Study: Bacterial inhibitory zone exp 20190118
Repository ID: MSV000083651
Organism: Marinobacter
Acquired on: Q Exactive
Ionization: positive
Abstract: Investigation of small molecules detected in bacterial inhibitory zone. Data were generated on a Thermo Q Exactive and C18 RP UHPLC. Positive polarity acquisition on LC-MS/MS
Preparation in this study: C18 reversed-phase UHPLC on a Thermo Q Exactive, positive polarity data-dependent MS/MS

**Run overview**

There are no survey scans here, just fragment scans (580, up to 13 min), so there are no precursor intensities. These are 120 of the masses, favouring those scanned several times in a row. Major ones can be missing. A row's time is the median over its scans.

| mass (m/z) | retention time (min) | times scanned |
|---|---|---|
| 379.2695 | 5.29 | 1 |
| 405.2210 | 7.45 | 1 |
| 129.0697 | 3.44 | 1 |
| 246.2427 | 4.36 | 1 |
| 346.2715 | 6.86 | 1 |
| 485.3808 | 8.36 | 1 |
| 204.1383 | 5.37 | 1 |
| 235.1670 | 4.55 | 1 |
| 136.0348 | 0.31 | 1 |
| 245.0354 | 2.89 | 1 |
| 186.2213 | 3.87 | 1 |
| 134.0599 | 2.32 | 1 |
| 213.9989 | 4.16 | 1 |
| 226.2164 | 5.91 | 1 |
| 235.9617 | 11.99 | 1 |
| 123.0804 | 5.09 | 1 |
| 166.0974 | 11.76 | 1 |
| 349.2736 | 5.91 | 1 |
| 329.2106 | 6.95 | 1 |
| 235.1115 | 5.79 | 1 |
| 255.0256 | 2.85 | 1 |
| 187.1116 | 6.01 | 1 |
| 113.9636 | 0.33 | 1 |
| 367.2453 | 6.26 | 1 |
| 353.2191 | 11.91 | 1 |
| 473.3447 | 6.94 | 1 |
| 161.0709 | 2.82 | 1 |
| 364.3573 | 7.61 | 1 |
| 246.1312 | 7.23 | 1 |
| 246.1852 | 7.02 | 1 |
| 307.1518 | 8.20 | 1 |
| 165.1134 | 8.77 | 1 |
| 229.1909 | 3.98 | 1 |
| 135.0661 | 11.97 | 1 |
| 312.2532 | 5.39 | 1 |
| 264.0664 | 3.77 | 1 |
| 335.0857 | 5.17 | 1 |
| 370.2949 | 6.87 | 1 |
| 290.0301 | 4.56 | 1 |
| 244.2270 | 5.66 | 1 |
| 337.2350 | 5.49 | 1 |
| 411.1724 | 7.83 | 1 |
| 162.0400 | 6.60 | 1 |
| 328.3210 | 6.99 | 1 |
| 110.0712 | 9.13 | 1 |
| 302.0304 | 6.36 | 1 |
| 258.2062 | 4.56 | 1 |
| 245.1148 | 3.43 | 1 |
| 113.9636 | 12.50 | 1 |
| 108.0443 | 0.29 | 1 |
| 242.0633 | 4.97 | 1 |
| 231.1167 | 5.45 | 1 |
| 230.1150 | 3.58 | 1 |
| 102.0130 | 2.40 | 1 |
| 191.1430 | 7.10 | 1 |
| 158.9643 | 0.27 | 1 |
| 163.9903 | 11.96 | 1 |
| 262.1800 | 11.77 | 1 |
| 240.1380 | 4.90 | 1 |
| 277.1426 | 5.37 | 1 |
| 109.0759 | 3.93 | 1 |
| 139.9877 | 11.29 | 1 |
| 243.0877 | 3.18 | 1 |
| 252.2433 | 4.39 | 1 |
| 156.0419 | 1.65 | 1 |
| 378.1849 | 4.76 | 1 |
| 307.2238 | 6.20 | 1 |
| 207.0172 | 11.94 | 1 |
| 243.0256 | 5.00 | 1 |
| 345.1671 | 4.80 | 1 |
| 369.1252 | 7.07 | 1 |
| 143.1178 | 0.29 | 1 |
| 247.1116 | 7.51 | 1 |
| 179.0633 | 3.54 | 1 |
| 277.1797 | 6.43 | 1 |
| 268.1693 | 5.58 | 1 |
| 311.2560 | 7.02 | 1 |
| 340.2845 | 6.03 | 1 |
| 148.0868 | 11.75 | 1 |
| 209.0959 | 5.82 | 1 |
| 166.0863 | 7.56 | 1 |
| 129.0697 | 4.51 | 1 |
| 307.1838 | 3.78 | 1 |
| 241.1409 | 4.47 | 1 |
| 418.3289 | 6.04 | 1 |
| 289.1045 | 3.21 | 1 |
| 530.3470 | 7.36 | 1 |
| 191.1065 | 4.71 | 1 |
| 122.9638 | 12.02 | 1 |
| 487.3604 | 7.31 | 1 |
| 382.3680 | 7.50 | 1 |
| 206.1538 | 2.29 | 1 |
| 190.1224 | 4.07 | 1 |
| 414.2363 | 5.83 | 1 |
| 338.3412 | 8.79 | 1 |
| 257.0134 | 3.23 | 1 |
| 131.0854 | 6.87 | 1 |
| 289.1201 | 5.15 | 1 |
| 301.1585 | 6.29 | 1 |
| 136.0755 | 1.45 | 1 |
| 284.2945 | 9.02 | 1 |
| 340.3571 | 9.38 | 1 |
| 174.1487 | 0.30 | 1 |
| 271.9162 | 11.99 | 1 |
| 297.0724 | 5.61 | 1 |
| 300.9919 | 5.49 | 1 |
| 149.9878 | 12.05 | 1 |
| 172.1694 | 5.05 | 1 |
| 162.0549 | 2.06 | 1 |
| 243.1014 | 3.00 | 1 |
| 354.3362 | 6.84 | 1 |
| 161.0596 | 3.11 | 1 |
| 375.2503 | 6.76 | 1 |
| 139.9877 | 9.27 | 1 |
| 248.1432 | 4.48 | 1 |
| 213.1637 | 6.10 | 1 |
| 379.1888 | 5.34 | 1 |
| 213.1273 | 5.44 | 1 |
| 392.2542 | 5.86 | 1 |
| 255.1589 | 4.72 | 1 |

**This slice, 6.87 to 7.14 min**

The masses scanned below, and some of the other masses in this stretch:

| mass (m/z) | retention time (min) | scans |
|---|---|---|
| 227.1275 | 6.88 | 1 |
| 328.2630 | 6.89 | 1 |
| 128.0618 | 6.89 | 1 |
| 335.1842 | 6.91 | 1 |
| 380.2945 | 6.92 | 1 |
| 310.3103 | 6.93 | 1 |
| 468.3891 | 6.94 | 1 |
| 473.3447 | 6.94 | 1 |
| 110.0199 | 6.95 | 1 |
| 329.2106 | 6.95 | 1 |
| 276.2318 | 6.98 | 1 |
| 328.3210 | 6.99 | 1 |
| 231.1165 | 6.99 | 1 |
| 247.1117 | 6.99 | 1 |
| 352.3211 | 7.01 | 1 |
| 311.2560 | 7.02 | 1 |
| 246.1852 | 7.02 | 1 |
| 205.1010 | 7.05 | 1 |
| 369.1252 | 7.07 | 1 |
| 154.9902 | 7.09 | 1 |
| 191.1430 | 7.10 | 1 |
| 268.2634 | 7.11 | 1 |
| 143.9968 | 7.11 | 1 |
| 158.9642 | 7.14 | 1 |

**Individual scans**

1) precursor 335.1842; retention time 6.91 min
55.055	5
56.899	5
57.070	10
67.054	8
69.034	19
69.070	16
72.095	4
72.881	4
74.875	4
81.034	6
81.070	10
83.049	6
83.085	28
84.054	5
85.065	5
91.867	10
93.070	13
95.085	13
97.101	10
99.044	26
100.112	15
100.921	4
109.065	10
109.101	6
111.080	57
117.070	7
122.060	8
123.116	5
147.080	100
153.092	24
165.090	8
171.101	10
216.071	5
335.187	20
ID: Low-mass fragments fit 122.060 C7H8NO+, 117.070 C9H9+, 111.080 C7H11O+, 109.101 C8H13+, 109.065 C7H9O+, 100.112 C6H14N+, 99.044 C5H7O2+, 97.101 C7H13+, 95.085 C7H11+, 93.070 C7H9+, 85.065 C5H9O+, 83.085 C6H11+, 83.049 C5H7O+, 81.070 C6H9+, 81.034 C5H5O+, 69.070 C5H9+, 69.034 C4H5O+, 67.054 C5H7+. Formula: undetermined. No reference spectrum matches.

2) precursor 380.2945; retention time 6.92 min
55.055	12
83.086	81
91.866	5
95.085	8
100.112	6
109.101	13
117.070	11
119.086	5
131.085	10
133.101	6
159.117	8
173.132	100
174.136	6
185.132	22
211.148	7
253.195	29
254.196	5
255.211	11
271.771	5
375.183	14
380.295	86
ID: Composition C26H38NO+; not identified further. Estimated probability 0.96.
Annotated peaks:
- 55.055 C4H7+
- 83.086 C6H11+
- 95.085 C7H11+
- 100.112 C6H14N+
- 109.101 C8H13+
- 117.070 C9H9+
- 119.086 C9H11+
- 131.085 C10H11+
- 133.101 C10H13+
- 159.117 C12H15+
- 173.132 C13H17+
- 185.132 C14H17+
- 211.148 C16H19+
- 253.195 C19H25+
- 255.211 C19H27+
- 380.295 C26H38NO+ precursor

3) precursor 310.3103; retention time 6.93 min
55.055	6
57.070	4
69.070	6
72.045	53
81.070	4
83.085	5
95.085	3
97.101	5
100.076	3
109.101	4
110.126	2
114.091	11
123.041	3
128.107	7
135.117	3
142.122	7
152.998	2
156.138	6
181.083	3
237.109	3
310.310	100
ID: Composition C20H40NO+; not identified further. Estimated probability 1.00. Class: Fatty Acyls.
Annotated peaks:
- 55.055 C4H7+
- 57.070 C4H9+
- 69.070 C5H9+
- 72.045 C3H6NO+
- 81.070 C6H9+
- 83.085 C6H11+
- 95.085 C7H11+
- 97.101 C7H13+
- 100.076 C5H10NO+
- 109.101 C8H13+
- 114.091 C6H12NO+
- 128.107 C7H14NO+
- 135.117 C10H15+
- 142.122 C8H16NO+
- 156.138 C9H18NO+
- 310.310 C20H40NO+ precursor

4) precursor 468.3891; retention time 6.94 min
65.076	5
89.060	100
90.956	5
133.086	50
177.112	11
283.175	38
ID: Ion C24H54NO7+, likely [M+NH4]+ of C24H50O7; structure open. Estimated probability 0.89. Class: Organooxygen compounds.
Ranked candidates for C24H50O7 [M+NH4]+:
- Hexaethylene glycol monododecyl ether, CCCCCCCCCCCCOCCOCCOCCOCCOCCOCCO (0.15)
- CCCCCCCCCCC(C)OCCOCCOCCOCCOCCOCCO (in silico) (0.05)
- CCCCCCCC(CCCC)OCCOCCOCCOCCOCCOCCO (0.04)
- not listed (0.76)
Annotated peaks:
- 283.175 C12H27O7+

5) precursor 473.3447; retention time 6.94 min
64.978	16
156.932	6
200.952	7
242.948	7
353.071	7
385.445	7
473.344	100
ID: Comes out with scan 4, and the two masses fit one molecule, C24H50O7, as [M+NH4]+ there and [M+Na]+ here. The ion is then C24H50NaO7+.

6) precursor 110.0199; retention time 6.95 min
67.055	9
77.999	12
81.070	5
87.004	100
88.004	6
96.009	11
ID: Formula: undetermined. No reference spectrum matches.

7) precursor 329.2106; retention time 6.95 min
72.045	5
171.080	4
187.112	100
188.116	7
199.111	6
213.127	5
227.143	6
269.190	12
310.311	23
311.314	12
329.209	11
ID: Ion C21H29O3+, likely [M+H]+ of C21H28O3; structure open. Estimated probability 0.95. Class: Prenol lipids.
Ranked candidates for C21H28O3 [M+H]+:
- methyl 7-oxodehydroabietate, COC(=O)C1(C)CCCC2(C)c3ccc(C(C)C)cc3C(=O)CC12 (0.49)
- COC(=O)C1(C)CCCC2(C)c3cc(O)c(C(C)C)cc3C=CC12 (0.14)
- C=C(C)c1cc(O)cc2c1CCC1C(C)(C(=O)OC)CCCC21C (0.06)
- not listed (0.31)
Annotated peaks:
- 171.080 C12H11O+
- 187.112 C13H15O+
- 199.111 C14H15O+
- 213.127 C15H17O+
- 227.143 C16H19O+
- 269.190 C19H25O+ (loss of C2H4O2)
- 329.209 C21H29O3+ precursor

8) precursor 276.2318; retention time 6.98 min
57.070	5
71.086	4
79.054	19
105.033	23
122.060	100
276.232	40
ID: Ion C18H30NO+, likely [M+H]+ of C18H29NO; structure open. Estimated probability 1.00. Class: Benzene and substituted derivatives.
Annotated peaks:
- 57.070 C4H9+
- 71.086 C5H11+
- 79.054 C6H7+
- 105.033 C7H5O+
- 122.060 C7H8NO+
- 276.232 C18H30NO+ precursor

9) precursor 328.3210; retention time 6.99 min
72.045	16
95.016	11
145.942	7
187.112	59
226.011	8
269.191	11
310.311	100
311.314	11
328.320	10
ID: Composition C20H42NO2+; not identified further. Estimated probability 0.98.
Ranked candidates for C20H41NO2 [M+H]+:
- 6-(tetradecylamino)hexanoic acid, CCCCCCCCCCCCCCNCCCCCC(=O)O (0.14)
- N,N-Dimethylsphingosine, CCCCCCCCCCCCCC=CC(O)C(CO)N(C)C (0.08)
- NAE 18:0, CCCCCCCCCCCCCCCCCC(=O)NCCO (0.05)
- not listed (0.73)
Annotated peaks:
- 72.045 C3H6NO+
- 310.311 C20H40NO+ (loss of H2O)
- 328.320 C20H42NO2+ precursor

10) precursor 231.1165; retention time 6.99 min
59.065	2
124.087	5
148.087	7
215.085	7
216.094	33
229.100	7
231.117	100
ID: Ion formula probably C18H15+. Estimated probability 0.54.
Annotated peaks:
- 215.085 C17H11+ (loss of CH4)
- 216.094 C17H12+•
- 231.117 C18H15+ precursor

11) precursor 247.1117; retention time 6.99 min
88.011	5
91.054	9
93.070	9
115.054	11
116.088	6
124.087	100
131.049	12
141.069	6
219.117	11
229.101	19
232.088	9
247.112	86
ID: Composition C18H15O+; not identified further. This scan alone may not settle the call.

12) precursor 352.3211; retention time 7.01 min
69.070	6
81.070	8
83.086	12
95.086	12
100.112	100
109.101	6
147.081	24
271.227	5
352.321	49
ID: Ion C22H42NO2+, likely [M+H]+ of C22H41NO2; structure open. Estimated probability 0.81.
Annotated peaks:
- 69.070 C5H9+
- 81.070 C6H9+
- 83.086 C6H11+
- 95.086 C7H11+
- 100.112 C6H14N+
- 109.101 C8H13+
- 147.081 C10H11O+
- 352.321 C22H42NO2+ precursor

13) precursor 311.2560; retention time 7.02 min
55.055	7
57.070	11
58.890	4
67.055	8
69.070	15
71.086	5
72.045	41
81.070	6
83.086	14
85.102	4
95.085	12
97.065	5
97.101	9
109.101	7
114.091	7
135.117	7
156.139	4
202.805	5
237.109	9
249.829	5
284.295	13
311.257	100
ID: Low-mass fragments fit 135.117 C10H15+, 109.101 C8H13+, 97.101 C7H13+, 97.065 C6H9O+, 95.085 C7H11+, 85.102 C6H13+, 83.086 C6H11+, 81.070 C6H9+, 72.045 C3H6NO+, 71.086 C5H11+, 69.070 C5H9+, 67.055 C5H7+, 57.070 C4H9+. Formula: undetermined. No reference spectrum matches.

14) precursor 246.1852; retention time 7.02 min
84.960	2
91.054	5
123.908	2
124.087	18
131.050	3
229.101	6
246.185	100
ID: Low-mass fragments fit 91.054 C7H7+. Often a marker: 91.054 (benzyl or tropylium); isomers are possible. Formula: undetermined. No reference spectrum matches.

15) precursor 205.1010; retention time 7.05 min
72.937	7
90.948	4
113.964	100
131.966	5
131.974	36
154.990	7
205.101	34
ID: Reads as inorganic or metal-containing ion. Estimated probability 0.80.

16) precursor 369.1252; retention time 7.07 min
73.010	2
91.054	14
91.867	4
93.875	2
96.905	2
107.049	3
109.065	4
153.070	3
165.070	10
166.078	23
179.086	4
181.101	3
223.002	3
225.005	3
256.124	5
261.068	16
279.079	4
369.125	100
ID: Ion C21H22O4P+, likely [M+H]+ of C21H21O4P; structure open. Estimated probability 0.98. Class: Organic phosphoric acids and derivatives.
Annotated peaks:
- 91.054 C7H7+
- 107.049 C7H7O+
- 109.065 C7H9O+
- 153.070 C12H9+
- 165.070 C13H9+
- 166.078 C13H10+•
- 179.086 C14H11+
- 181.101 C14H13+
- 256.124 C20H16+•
- 261.068 C14H14O3P+
- 279.079 C14H16O4P+ (loss of C7H6)
- 369.125 C21H22O4P+ precursor

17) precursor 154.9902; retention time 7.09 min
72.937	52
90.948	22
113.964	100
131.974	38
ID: Reads as inorganic or metal-containing ion. Estimated probability 0.80.

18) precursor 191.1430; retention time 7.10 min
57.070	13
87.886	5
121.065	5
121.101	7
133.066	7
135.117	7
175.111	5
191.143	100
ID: Ion C13H19O+, likely [M+H]+ of C13H18O; structure open. Estimated probability 0.96.
Ranked candidates for C13H20O2 [M+H-H2O]+:
- 4-Heptyloxyphenol, CCCCCCCOc1ccc(O)cc1 (0.18)
- not listed (0.82)
Annotated peaks:
- 57.070 C4H9+
- 121.065 C8H9O+ (loss of C5H10)
- 121.101 C9H13+ (loss of C4H6O)
- 133.066 C9H9O+ (loss of C4H10)
- 135.117 C10H15+ (loss of C3H4O)
- 175.111 C12H15O+ (loss of CH4)
- 191.143 C13H19O+ precursor

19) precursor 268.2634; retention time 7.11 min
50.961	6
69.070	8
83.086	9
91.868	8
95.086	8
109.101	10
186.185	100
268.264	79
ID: Composition C17H34NO+; not identified further. Estimated probability 0.98.
Annotated peaks:
- 69.070 C5H9+
- 83.086 C6H11+
- 95.086 C7H11+
- 109.101 C8H13+
- 186.185 C11H24NO+ (loss of C6H10)
- 268.264 C17H34NO+ precursor

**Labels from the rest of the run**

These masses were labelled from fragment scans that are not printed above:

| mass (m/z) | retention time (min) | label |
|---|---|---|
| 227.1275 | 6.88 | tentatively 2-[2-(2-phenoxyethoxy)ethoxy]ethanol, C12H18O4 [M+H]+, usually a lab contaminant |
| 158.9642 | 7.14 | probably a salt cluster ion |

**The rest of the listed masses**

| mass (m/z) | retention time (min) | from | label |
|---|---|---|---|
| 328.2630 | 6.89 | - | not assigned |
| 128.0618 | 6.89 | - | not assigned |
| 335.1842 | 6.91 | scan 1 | not assigned |
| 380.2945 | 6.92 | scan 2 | C26H38NO+ |
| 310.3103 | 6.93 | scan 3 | C20H40NO+ |
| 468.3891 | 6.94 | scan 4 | probably C24H50O7 [M+NH4]+ |
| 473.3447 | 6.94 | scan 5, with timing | probably [M+Na]+ of the molecule that gives 468.3891 (C24H50O7) |
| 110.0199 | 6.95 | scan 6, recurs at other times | not assigned (perhaps background, or a peak's tail) |
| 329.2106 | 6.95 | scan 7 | probably C21H28O3 [M+H]+ |
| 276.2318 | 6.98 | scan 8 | probably C18H29NO [M+H]+ |
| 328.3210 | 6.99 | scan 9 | C20H42NO2+ |
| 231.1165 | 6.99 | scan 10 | tentatively C18H15+ |
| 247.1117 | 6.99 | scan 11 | probably C18H15O+ |
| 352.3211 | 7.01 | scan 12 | probably C22H41NO2 [M+H]+ |
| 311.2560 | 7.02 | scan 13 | not assigned |
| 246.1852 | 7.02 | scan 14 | not assigned |
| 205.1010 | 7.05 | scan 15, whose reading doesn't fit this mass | not assigned |
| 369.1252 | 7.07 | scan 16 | probably C21H21O4P [M+H]+ |
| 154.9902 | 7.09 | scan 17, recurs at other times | probably an inorganic or metal-containing ion (perhaps background, or a peak's tail) |
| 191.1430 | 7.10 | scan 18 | probably C13H18O [M+H]+ |
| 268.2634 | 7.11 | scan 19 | C17H34NO+ |
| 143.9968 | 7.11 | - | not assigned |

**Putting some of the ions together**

- At 6.94 min, 2 masses probably come from one molecule, C24H50O7: 468.3891 [M+NH4]+ and 473.3447 [M+Na]+.